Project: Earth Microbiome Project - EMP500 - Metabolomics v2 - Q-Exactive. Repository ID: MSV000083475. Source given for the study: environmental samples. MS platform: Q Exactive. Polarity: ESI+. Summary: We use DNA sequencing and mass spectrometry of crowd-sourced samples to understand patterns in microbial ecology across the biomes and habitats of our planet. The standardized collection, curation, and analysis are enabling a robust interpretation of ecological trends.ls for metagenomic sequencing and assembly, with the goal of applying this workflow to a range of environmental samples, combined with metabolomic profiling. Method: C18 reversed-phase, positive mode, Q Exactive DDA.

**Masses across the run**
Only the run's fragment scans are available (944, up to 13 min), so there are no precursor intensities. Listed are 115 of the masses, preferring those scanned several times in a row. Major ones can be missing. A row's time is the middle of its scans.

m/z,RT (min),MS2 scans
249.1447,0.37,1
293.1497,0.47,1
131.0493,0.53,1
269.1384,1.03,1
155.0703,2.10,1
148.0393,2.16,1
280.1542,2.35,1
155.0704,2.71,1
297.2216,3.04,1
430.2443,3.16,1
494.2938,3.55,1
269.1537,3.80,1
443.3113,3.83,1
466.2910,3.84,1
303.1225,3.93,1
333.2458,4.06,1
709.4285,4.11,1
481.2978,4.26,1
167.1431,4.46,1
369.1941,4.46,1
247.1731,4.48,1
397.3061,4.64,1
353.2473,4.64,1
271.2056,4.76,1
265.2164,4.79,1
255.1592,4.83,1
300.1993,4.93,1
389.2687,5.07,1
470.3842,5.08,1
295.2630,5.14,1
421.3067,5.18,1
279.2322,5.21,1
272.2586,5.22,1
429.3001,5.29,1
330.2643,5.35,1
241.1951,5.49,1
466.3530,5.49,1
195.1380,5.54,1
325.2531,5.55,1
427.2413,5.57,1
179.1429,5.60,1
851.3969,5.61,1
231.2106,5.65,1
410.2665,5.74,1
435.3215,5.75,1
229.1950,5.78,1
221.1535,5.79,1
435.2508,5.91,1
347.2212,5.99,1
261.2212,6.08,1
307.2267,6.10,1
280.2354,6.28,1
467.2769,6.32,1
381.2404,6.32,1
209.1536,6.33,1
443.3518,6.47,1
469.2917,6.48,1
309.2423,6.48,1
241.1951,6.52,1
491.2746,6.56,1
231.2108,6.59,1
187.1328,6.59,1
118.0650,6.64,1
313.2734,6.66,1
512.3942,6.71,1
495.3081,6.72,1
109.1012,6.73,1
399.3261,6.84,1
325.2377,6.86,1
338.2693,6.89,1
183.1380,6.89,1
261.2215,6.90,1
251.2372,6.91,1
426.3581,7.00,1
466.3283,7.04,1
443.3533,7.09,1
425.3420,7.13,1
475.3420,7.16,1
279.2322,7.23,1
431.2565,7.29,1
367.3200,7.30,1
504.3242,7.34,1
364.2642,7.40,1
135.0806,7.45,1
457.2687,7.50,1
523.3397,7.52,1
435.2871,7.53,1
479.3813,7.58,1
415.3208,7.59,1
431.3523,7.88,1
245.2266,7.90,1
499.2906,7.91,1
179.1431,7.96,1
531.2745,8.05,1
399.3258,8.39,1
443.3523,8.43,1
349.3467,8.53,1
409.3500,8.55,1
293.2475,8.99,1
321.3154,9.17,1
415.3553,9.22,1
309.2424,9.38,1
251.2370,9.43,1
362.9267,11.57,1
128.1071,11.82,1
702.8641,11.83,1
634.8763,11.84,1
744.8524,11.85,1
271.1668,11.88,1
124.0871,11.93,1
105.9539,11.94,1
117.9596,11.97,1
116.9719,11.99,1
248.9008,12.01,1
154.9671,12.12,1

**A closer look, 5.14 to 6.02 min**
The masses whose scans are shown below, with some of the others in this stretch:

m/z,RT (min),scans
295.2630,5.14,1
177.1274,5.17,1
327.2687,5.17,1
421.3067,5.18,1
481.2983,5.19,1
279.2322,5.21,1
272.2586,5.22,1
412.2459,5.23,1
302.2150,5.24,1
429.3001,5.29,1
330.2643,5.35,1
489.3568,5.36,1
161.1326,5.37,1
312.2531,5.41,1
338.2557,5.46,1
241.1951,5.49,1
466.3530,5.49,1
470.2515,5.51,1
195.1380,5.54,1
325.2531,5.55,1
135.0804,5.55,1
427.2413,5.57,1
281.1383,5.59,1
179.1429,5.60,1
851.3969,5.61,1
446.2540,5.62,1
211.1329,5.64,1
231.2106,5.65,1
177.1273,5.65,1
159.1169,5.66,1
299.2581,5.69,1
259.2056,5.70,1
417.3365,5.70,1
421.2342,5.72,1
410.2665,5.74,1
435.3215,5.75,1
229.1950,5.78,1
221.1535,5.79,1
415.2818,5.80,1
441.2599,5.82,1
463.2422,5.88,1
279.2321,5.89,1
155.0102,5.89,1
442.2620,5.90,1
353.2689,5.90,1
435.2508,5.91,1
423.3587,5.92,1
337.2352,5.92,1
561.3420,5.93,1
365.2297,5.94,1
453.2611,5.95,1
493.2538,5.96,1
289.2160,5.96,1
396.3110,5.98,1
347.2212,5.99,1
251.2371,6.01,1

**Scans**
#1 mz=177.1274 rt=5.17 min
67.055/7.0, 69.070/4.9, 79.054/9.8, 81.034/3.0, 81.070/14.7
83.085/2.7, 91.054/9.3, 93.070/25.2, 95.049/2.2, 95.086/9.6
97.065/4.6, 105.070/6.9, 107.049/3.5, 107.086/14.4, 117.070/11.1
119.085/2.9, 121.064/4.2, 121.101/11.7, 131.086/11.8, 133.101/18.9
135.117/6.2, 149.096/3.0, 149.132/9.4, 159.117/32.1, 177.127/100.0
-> Ion formula C12H17O+; adduct and structure open.
Peaks:
  177.127: C12H17O+ precursor
  159.117: C12H15+ (H2O lost)
  149.132: C11H17+ (CO lost)
  149.096: C10H13O+ (C2H4 lost)
  135.117: C10H15+ (C2H2O lost)
  133.101: C10H13+ (C2H4O lost)
  131.086: C10H11+ (C2H6O lost)
  121.064: C8H9O+ (C4H8 lost)
  119.085: C9H11+ (C3H6O lost)
  117.070: C9H9+ (C3H8O lost)
  107.086: C8H11+ (C4H6O lost)
  107.049: C7H7O+ (C5H10 lost)
  105.070: C8H9+ (C4H8O lost)
  97.065: C6H9O+ (C6H8 lost)
  95.086: C7H11+ (C5H6O lost)
  95.049: C6H7O+ (C6H10 lost)
  93.070: C7H9+ (C5H8O lost)
  91.054: C7H7+ (C5H10O lost)
  83.085: C6H11+ (C6H6O lost)
  81.070: C6H9+ (C6H8O lost)
  81.034: C5H5O+ (C7H12 lost)
  79.054: C6H7+ (C6H10O lost)
  69.070: C5H9+ (C7H8O lost)
  67.055: C5H7+ (C7H10O lost)

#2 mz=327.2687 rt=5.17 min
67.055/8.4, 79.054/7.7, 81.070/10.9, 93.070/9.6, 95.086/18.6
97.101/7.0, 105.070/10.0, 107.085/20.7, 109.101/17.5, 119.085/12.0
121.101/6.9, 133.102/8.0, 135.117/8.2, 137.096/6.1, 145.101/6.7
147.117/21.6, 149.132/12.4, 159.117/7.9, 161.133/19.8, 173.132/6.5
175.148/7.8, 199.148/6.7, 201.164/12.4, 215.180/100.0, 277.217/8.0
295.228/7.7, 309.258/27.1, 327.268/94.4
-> Ion formula C23H35O+; adduct and structure open.
Candidates for C23H34O [M+H]+, with the chance of each:
  C=C1C=CCC23CCC4C(CCC5CC(O)CCC54C)C2CCC13, p=0.07
  C#CC(C)C1CCC2C3CC=C4CC(O)CCC4(C)C3CCC12C, p=0.06
  CC1CC(O)CC2CCC3=C4CCC5CCCCC5C4=CCC3C12, p=0.03
  not listed, p=0.84
Peaks:
  327.268: C23H35O+ precursor
  309.258: C23H33+ (H2O lost)
  215.180: C16H23+ (C7H12O lost)
  201.164: C15H21+ (C8H14O lost)
  199.148: C15H19+ (C8H16O lost)
  175.148: C13H19+ (C10H16O lost)
  173.132: C13H17+ (C10H18O lost)
  161.133: C12H17+ (C11H18O lost)
  159.117: C12H15+ (C11H20O lost)
  149.132: C11H17+ (C12H18O lost)
  147.117: C11H15+ (C12H20O lost)
  145.101: C11H13+ (C12H22O lost)
  137.096: C9H13O+ (C14H22 lost)
  135.117: C10H15+ (C13H20O lost)
  133.102: C10H13+ (C13H22O lost)
  119.085: C9H11+
  109.101: C8H13+
  107.085: C8H11+
  105.070: C8H9+
  97.101: C7H13+
  95.086: C7H11+
  93.070: C7H9+
  81.070: C6H9+
  79.054: C6H7+
  67.055: C5H7+

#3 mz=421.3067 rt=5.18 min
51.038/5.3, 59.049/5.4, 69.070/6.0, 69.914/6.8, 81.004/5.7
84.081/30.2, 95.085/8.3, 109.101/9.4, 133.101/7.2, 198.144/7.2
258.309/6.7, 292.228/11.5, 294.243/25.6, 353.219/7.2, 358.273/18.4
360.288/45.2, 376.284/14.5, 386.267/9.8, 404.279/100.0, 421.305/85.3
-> Ion formula C24H41N2O4+; adduct and structure open.
Peaks:
  421.305: C24H41N2O4+ precursor
  404.279: C24H38NO4+ (NH3 lost)
  376.284: C23H38NO3+ (CH3NO lost)
  294.243: C18H32NO2+ (C6H9NO2 lost)
  292.228: C18H30NO2+ (C6H11NO2 lost)
  133.101: C10H13+
  109.101: C8H13+
  95.085: C7H11+
  84.081: C5H10N+
  69.070: C5H9+
  59.049: C3H7O+

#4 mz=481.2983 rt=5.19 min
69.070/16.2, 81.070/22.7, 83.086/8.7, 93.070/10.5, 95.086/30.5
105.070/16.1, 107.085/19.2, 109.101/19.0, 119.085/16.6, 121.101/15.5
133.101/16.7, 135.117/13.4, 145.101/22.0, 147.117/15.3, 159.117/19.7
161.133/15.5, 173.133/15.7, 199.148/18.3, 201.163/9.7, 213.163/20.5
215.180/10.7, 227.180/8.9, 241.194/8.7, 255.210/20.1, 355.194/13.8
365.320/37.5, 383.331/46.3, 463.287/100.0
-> Ion formula C27H45O5S+; adduct and structure open.
Peaks:
  463.287: C27H43O4S+ (H2O lost)
  383.331: C27H43O+ (H2O4S lost)
  355.194: C19H31O4S+ (C8H14O lost)
  255.210: C19H27+
  227.180: C17H23+
  215.180: C16H23+
  213.163: C16H21+
  201.163: C15H21+
  199.148: C15H19+
  173.133: C13H17+
  161.133: C12H17+
  159.117: C12H15+
  147.117: C11H15+
  145.101: C11H13+
  135.117: C10H15+
  133.101: C10H13+
  119.085: C9H11+
  109.101: C8H13+
  107.085: C8H11+
  105.070: C8H9+
  95.086: C7H11+
  93.070: C7H9+
  83.086: C6H11+
  81.070: C6H9+
  69.070: C5H9+

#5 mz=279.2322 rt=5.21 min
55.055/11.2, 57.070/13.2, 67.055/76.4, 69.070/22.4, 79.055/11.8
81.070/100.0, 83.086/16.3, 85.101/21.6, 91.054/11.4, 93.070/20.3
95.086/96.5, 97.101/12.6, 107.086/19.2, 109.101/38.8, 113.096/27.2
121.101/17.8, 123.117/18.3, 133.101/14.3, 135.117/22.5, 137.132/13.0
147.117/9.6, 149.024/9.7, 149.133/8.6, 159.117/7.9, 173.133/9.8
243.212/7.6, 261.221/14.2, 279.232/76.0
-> Ion formula C18H31O2+; adduct and structure open. Class: Fatty Acyls.
Peaks:
  279.232: C18H31O2+ precursor
  261.221: C18H29O+ (H2O lost)
  243.212: C18H27+ (2 H2O lost)
  149.133: C11H17+ (C7H14O2 lost)
  147.117: C11H15+ (C7H16O2 lost)
  137.132: C10H17+ (C8H14O2 lost)
  135.117: C10H15+ (C8H16O2 lost)
  133.101: C10H13+ (C8H18O2 lost)
  123.117: C9H15+ (C9H16O2 lost)
  113.096: C7H13O+ (C11H18O lost)
  109.101: C8H13+ (C10H18O2 lost)
  107.086: C8H11+ (C10H20O2 lost)
  97.101: C7H13+ (C11H18O2 lost)
  95.086: C7H11+ (C11H20O2 lost)
  93.070: C7H9+ (C11H22O2 lost)
  91.054: C7H7+ (C11H24O2 lost)
  85.101: C6H13+ (C12H18O2 lost)
  83.086: C6H11+ (C12H20O2 lost)
  81.070: C6H9+ (C12H22O2 lost)
  79.055: C6H7+
  69.070: C5H9+
  67.055: C5H7+
  57.070: C4H9+
  55.055: C4H7+

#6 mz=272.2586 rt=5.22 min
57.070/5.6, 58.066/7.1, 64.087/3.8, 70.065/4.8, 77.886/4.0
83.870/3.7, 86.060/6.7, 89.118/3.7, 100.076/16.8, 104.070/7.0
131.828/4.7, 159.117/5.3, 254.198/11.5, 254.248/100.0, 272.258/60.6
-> C16H34NO2+; most likely C16H33NO2 as [M+H]+. No structure assigned.
Candidates for C16H33NO2 [M+H]+, with the chance of each:
  CCCCCCCCCCCCN1CCOC(O)C1 (in silico), p=0.11
  not listed, p=0.89
Peaks:
  272.258: C16H34NO2+ precursor
  254.248: C16H32NO+ (H2O lost)
  104.070: C4H10NO2+ (C12H24 lost)
  100.076: C5H10NO+ (C11H24O lost)
  86.060: C4H8NO+ (C12H26O lost)
  70.065: C4H8N+
  58.066: C3H8N+
  57.070: C4H9+

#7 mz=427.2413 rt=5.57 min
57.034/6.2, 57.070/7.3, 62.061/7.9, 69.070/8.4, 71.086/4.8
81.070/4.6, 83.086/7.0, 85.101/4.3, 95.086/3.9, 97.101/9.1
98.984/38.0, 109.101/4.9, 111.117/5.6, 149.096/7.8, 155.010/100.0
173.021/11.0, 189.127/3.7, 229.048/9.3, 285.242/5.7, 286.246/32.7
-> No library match. No confident formula. Small ions: 149.096 C10H13O+, 111.117 C8H15+, 97.101 C7H13+, 83.086 C6H11+, 69.070 C5H9+, 62.061 C2H8NO+, 57.070 C4H9+, 57.034 C3H5O+.

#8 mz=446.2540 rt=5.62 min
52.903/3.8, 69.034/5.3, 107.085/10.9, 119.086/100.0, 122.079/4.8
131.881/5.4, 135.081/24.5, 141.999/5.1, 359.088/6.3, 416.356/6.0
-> C25H36NO6+; most likely C25H32O6 as [M+NH4]+. No structure assigned.
Candidates for C25H32O6 [M+NH4]+, with the chance of each:
  Cc1ccc(C2OC(C(O)CO)C3OC(c4ccc(C)c(C)c4)OC(C)C3O2)cc1C, p=0.13
  Cc1ccc(C2OC3COC(c4ccc(C(C)C)cc4)OC3C(C(O)CO)O2)cc1C, p=0.09
  Cc1ccc(C2OCC3OC(c4ccc(C(C)C)cc4)OC(C(O)CO)C3O2)cc1C, p=0.05
  not listed, p=0.73
Peaks:
  135.081: C9H11O+
  119.086: C9H11+
  107.085: C8H11+
  69.034: C4H5O+

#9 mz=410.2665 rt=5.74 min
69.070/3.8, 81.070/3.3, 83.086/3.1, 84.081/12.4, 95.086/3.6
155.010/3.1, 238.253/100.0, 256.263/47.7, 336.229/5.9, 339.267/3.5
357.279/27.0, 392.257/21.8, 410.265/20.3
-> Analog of LPE O-16:1; mass difference -28.0313, -C2H4. 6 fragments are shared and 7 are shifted. Formula C19H40NO6P, [M+H]+. Suggests C2H4 fewer (chain two carbons shorter). Treat the relationship as a lead only.
Peaks:
  410.265: C19H41NO6P+ precursor
  392.257: C19H39NO5P+ (H2O lost)
  336.229: C16H35NO4P+ (C3H6O2 lost)
  256.263: C16H34NO+ (C3H7O5P lost)
  238.253: C16H32N+ (C3H9O6P lost)
  155.010: C3H8O5P+
  95.086: C7H11+
  84.081: C5H10N+
  83.086: C6H11+
  81.070: C6H9+
  69.070: C5H9+

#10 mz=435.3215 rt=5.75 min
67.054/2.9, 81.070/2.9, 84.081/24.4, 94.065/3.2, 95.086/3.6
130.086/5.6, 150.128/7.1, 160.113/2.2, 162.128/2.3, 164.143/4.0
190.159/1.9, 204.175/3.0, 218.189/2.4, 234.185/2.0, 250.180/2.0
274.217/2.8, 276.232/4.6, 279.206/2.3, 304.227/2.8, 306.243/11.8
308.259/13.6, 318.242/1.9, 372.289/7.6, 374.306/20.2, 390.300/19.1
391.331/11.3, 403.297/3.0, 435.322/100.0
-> Tentative composition C25H43N2O4+.
Peaks:
  435.322: C25H43N2O4+ precursor
  403.297: C24H39N2O3+ (CH4O lost)
  391.331: C24H43N2O2+ (CO2 lost)
  390.300: C24H40NO3+ (CH3NO lost)
  374.306: C24H40NO2+ (CH3NO2 lost)
  372.289: C24H38NO2+ (CH5NO2 lost)
  308.259: C19H34NO2+ (C6H9NO2 lost)
  306.243: C19H32NO2+ (C6H11NO2 lost)
  304.227: C19H30NO2+ (C6H13NO2 lost)
  279.206: C16H27N2O2+ (C9H16O2 lost)
  276.232: C18H30NO+ (C7H13NO3 lost)
  274.217: C18H28NO+ (C7H15NO3 lost)
  250.180: C15H24NO2+ (C10H19NO2 lost)
  234.185: C15H24NO+
  204.175: C14H22N+
  190.159: C13H20N+
  164.143: C11H18N+
  162.128: C11H16N+
  160.113: C11H14N+
  150.128: C10H16N+
  130.086: C6H12NO2+
  95.086: C7H11+
  94.065: C6H8N+
  84.081: C5H10N+
  81.070: C6H9+
  67.054: C5H7+

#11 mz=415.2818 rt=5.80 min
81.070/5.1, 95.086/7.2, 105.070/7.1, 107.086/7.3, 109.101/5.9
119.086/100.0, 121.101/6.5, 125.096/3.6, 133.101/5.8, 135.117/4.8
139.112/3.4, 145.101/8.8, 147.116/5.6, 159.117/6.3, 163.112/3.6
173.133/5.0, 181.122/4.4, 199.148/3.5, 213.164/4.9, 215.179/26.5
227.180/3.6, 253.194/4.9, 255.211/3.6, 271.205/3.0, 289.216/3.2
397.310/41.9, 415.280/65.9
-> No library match. No confident formula. Small ions: 173.133 C13H17+, 159.117 C12H15+, 147.116 C11H15+, 145.101 C11H13+, 133.101 C10H13+, 119.086 C9H11+, 109.101 C8H13+, 107.086 C8H11+, 105.070 C8H9+, 95.086 C7H11+, 81.070 C6H9+.

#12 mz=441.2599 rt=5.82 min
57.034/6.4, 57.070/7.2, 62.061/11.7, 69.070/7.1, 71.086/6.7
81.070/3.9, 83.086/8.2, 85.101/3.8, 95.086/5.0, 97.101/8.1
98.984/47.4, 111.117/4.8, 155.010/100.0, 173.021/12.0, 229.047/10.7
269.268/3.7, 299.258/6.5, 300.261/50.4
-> A weak lead: LPG O-14:1, C20H41O8P, [M+H]+.
Peaks:
  299.258: C18H35O3+ (C2H7O5P lost)
  229.047: C6H14O7P+
  173.021: C3H10O6P+
  155.010: C3H8O5P+
  111.117: C8H15+
  98.984: H4O4P+
  97.101: C7H13+
  95.086: C7H11+
  83.086: C6H11+
  71.086: C5H11+
  69.070: C5H9+
  57.070: C4H9+
  57.034: C3H5O+

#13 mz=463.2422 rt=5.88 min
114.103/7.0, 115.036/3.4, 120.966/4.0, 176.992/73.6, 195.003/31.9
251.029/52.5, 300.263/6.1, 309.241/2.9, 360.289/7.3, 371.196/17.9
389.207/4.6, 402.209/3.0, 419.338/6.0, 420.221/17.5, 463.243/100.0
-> Appears at about the same time as scan 12, and together they fit one molecule, C20H41O8P, as [M+H]+ there and [M+Na]+ here. A weak lead: LPG O-14:1, C20H41O8P, [M+Na]+.
Peaks:
  463.243: C20H41NaO8P+ precursor
  389.207: C17H35NaO6P+ (C3H6O2 lost)
  371.196: C17H33NaO5P+ (C3H8O3 lost)
  251.029: C6H13NaO7P+
  195.003: C3H9NaO6P+
  176.992: C3H7NaO5P+
  115.036: C3H8NaO3+

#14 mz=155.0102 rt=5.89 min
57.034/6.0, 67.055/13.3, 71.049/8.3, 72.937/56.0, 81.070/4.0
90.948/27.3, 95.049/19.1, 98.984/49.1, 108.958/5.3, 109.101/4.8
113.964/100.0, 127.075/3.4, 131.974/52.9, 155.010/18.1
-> Ion formula C3H8O5P+; adduct and structure open. Some main peaks are unassigned, so the spectrum may be mixed.

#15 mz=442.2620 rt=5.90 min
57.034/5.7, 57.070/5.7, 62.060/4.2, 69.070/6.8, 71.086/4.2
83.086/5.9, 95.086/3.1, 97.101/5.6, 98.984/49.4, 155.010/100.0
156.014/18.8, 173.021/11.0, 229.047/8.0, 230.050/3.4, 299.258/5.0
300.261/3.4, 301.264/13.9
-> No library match. No confident formula. Small ions: 97.101 C7H13+, 83.086 C6H11+, 69.070 C5H9+, 57.070 C4H9+, 57.034 C3H5O+.

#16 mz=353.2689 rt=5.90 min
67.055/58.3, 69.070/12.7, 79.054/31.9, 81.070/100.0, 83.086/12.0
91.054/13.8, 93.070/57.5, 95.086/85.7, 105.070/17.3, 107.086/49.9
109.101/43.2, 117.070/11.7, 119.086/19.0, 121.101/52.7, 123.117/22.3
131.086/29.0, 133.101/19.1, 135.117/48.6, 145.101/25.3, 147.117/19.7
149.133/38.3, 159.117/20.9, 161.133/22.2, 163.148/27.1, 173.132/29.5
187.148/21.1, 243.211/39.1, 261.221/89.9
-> A weak lead: MG 18:3, C21H36O4, [M+H]+.
Peaks:
  261.221: C18H29O+ (C3H8O3 lost)
  243.211: C18H27+
  187.148: C14H19+
  173.132: C13H17+
  163.148: C12H19+ (C9H18O4 lost)
  161.133: C12H17+ (C9H20O4 lost)
  159.117: C12H15+
  149.133: C11H17+
  147.117: C11H15+
  145.101: C11H13+
  135.117: C10H15+
  133.101: C10H13+
  131.086: C10H11+
  123.117: C9H15+
  119.086: C9H11+
  117.070: C9H9+
  109.101: C8H13+
  107.086: C8H11+
  105.070: C8H9+
  95.086: C7H11+
  93.070: C7H9+
  91.054: C7H7+
  83.086: C6H11+
  81.070: C6H9+
  79.054: C6H7+
  69.070: C5H9+
  67.055: C5H7+

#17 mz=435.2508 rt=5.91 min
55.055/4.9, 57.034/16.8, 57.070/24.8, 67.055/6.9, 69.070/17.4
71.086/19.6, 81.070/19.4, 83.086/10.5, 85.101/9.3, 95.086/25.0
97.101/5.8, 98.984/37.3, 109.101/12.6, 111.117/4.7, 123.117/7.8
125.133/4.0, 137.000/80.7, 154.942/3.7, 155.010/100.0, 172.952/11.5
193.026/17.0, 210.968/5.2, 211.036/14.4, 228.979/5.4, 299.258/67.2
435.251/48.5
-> A weak lead: LPG 15:0, C21H43O9P, [M+H-2H2O]+.
Peaks:
  435.251: C21H40O7P+ precursor
  299.258: C18H35O3+ (C3H5O4P lost)
  211.036: C6H12O6P+
  193.026: C6H10O5P+
  155.010: C3H8O5P+
  137.000: C3H6O4P+
  125.133: C9H17+
  123.117: C9H15+
  111.117: C8H15+
  109.101: C8H13+
  98.984: H4O4P+
  97.101: C7H13+
  95.086: C7H11+
  85.101: C6H13+
  83.086: C6H11+
  81.070: C6H9+
  71.086: C5H11+
  69.070: C5H9+
  67.055: C5H7+
  57.070: C4H9+
  57.034: C3H5O+
  55.055: C4H7+

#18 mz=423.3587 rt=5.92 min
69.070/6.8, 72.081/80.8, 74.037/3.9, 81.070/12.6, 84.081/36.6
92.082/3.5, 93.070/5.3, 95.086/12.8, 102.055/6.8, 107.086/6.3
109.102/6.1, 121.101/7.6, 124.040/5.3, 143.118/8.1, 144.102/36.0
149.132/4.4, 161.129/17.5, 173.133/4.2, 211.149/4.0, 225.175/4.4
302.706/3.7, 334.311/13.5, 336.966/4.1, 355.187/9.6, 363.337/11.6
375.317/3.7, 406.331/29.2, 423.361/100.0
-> C25H47N2O3+; most likely C25H46N2O3 as [M+H]+. No structure assigned.
Peaks:
  423.361: C25H47N2O3+ precursor
  406.331: C25H44NO3+ (NH3 lost)
  363.337: C23H43N2O+ (C2H4O2 lost)
  334.311: C22H40NO+ (C3H7NO2 lost)
  211.149: C16H19+
  173.133: C13H17+
  161.129: C7H17N2O2+
  149.132: C11H17+
  144.102: C7H14NO2+
  143.118: C7H15N2O+
  124.040: C6H6NO2+
  109.102: C8H13+
  107.086: C8H11+
  102.055: C4H8NO2+
  95.086: C7H11+
  93.070: C7H9+
  84.081: C5H10N+
  81.070: C6H9+
  72.081: C4H10N+
  69.070: C5H9+

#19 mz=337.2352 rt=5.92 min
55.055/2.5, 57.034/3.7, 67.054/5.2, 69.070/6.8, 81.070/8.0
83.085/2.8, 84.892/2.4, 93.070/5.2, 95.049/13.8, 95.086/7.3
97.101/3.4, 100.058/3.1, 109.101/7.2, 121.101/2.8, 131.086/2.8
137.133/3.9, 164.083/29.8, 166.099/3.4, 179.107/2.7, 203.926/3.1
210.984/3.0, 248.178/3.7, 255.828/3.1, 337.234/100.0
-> C18H34NaO4+; most likely C18H34O4 as [M+Na]+. No structure assigned. A better scan would help confirm this.
Peaks:
  337.234: C18H34NaO4+ precursor
  179.107: C11H15O2+
  166.099: C10H14O2+•
  137.133: C10H17+
  131.086: C10H11+
  109.101: C8H13+
  97.101: C7H13+
  95.086: C7H11+
  95.049: C6H7O+
  93.070: C7H9+
  83.085: C6H11+
  81.070: C6H9+
  69.070: C5H9+
  67.054: C5H7+
  57.034: C3H5O+
  55.055: C4H7+

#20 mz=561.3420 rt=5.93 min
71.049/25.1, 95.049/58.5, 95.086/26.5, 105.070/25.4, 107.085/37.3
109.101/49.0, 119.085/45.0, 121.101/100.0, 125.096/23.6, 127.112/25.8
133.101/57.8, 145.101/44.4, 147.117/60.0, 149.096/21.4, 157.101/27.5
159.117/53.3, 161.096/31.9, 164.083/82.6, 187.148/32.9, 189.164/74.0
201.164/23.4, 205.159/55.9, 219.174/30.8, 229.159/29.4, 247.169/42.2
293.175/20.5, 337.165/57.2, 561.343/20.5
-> Ion formula C32H49O8+; adduct and structure open.
Candidates, with the chance of each:
  Cochlioquinol iii, CCC(C)C(O)C(C)C1=C(CC(C)=O)C(=O)C2=C(OC3(C)CCC4OC(C(C)(C)O)CCC4(C)C3C2O)C1(O)OC as [M+H-H2O]+, p=0.08
  CC(=O)OC1CC2C3(C)CCC(OC(=O)CC(=O)O)C(C)(C)C3CCC2(C)C2(C)CCC(C3(C)CCC(=O)O3)C12 as [M+H]+, p=0.03
  not listed, p=0.89
Peaks:
  561.343: C32H49O8+ precursor
  337.165: C18H25O6+
  293.175: C17H25O4+
  247.169: C16H23O2+
  229.159: C16H21O+
  219.174: C15H23O+
  205.159: C14H21O+
  201.164: C15H21+
  189.164: C14H21+
  187.148: C14H19+
  164.083: C10H12O2+•
  161.096: C11H13O+
  159.117: C12H15+
  157.101: C12H13+
  149.096: C10H13O+
  147.117: C11H15+
  145.101: C11H13+
  133.101: C10H13+
  127.112: C8H15O+
  125.096: C8H13O+
  119.085: C9H11+
  109.101: C8H13+
  107.085: C8H11+
  105.070: C8H9+
  95.086: C7H11+
  95.049: C6H7O+
  71.049: C4H7O+

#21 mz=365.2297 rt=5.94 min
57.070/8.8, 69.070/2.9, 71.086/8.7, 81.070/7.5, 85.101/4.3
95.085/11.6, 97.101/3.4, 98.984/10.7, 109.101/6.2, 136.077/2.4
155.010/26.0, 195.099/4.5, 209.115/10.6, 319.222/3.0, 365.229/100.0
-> Tentative composition C19H34NaO5+.
Peaks:
  365.229: C19H34NaO5+ precursor
  209.115: C10H18NaO3+ (C9H16O2 lost)
  195.099: C9H16NaO3+ (C10H18O2 lost)
  109.101: C8H13+
  97.101: C7H13+
  95.085: C7H11+
  85.101: C6H13+
  81.070: C6H9+
  71.086: C5H11+
  69.070: C5H9+
  57.070: C4H9+

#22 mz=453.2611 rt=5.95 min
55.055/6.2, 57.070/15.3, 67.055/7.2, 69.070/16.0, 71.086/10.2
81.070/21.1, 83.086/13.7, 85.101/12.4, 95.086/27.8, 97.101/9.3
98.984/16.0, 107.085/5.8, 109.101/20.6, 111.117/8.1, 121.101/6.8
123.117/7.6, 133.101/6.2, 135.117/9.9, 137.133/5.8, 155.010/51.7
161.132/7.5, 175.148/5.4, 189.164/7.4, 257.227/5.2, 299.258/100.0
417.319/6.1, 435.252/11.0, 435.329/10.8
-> Elutes with scan 17, and the two masses fit one molecule, C21H43O9P, as [M+H-2H2O]+ there and [M+H-H2O]+ here. So this ion is probably C21H42O8P+.
Peaks:
  435.252: C21H40O7P+ (H2O lost)
  299.258: C18H35O3+ (C3H7O5P lost)
  257.227: C19H29+
  189.164: C14H21+
  175.148: C13H19+
  161.132: C12H17+
  155.010: C3H8O5P+
  137.133: C10H17+
  135.117: C10H15+
  133.101: C10H13+
  123.117: C9H15+
  111.117: C8H15+
  109.101: C8H13+
  107.085: C8H11+
  98.984: H4O4P+
  97.101: C7H13+
  95.086: C7H11+
  85.101: C6H13+
  83.086: C6H11+
  81.070: C6H9+
  71.086: C5H11+
  69.070: C5H9+
  67.055: C5H7+
  57.070: C4H9+
  55.055: C4H7+

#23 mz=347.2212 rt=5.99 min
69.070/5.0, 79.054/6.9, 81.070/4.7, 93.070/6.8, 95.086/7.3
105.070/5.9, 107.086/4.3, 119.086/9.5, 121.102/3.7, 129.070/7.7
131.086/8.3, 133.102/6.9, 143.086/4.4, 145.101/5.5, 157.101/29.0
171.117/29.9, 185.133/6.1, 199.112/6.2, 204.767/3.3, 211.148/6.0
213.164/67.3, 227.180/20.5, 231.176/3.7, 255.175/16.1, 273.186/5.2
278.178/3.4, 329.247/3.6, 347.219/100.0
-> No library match. Formula candidates: C21H31O4+ 0.79. The first would be C21H30O4 as [M+H]+. If C21H31O4+: assigned product ions: 273.186 C18H25O2+, 255.175 C18H23O+, 227.180 C17H23+, 213.164 C16H21+, 211.148 C16H19+, 199.112 C14H15O+, 185.133 C14H17+, 171.117 C13H15+, 157.101 C12H13+, 145.101 C11H13+, 143.086 C11H11+, 133.102 C10H13+, 131.086 C10H11+, 129.070 C10H9+, 119.086 C9H11+, 107.086 C8H11+, 105.070 C8H9+, 95.086 C7H11+, 93.070 C7H9+, 81.070 C6H9+, 79.054 C6H7+, 69.070 C5H9+.

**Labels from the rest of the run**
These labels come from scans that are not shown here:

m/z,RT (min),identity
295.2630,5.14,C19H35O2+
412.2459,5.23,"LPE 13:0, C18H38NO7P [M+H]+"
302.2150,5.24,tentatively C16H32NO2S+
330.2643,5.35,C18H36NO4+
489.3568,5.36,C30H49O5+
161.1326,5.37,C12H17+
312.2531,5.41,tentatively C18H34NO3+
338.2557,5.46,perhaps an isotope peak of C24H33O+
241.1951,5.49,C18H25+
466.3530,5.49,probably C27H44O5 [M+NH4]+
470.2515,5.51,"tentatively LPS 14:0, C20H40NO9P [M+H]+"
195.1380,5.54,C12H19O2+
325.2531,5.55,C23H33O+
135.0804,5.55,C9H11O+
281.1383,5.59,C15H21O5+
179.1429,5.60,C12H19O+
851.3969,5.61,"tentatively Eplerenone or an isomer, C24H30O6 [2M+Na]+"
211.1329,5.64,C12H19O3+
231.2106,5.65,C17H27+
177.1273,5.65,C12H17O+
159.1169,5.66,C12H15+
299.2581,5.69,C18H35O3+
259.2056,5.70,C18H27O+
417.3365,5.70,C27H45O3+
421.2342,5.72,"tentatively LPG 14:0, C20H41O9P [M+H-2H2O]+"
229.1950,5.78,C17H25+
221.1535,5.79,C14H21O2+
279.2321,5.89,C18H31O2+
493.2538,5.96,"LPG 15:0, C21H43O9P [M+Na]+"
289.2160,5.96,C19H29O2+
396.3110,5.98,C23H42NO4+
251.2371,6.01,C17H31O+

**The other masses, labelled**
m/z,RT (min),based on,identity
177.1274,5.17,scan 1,C12H17O+
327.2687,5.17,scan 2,C23H35O+
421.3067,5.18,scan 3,C24H41N2O4+
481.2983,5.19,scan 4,C27H45O5S+
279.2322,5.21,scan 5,C18H31O2+
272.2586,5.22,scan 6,probably C16H33NO2 [M+H]+
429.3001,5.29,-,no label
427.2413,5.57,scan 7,no label
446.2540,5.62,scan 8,probably C25H32O6 [M+NH4]+
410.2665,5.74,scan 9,probably C19H40NO6P [M+H]+
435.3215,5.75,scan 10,tentatively C25H43N2O4+
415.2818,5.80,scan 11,no label
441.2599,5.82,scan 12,"tentatively LPG O-14:1, C20H41O8P [M+H]+"
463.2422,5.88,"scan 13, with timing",probably [M+Na]+ of the molecule that gives 441.2599 (tentatively LPG O-14:1)
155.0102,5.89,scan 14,probably C3H8O5P+ (the spectrum may be mixed)
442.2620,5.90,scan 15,no label
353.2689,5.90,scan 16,"tentatively MG 18:3, C21H36O4 [M+H]+"
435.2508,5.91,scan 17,"tentatively LPG 15:0, C21H43O9P [M+H-2H2O]+"
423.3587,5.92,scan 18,probably C25H46N2O3 [M+H]+
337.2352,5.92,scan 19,probably C18H34O4 [M+Na]+
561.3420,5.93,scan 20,C32H49O8+
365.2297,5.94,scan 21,tentatively C19H34NaO5+
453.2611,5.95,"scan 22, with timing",probably [M+H-H2O]+ of the molecule that gives 435.2508 (tentatively LPG 15:0)
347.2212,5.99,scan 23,no label

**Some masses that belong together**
- At 5.82 min, 2 masses probably come from one molecule, tentatively LPG O-14:1 (C20H41O8P): 441.2599 [M+H]+ and 463.2422 [M+Na]+.
- At 5.91 min, 2 masses probably come from one molecule, tentatively LPG 15:0 (C21H43O9P): 435.2508 [M+H-2H2O]+ and 453.2611 [M+H-H2O]+.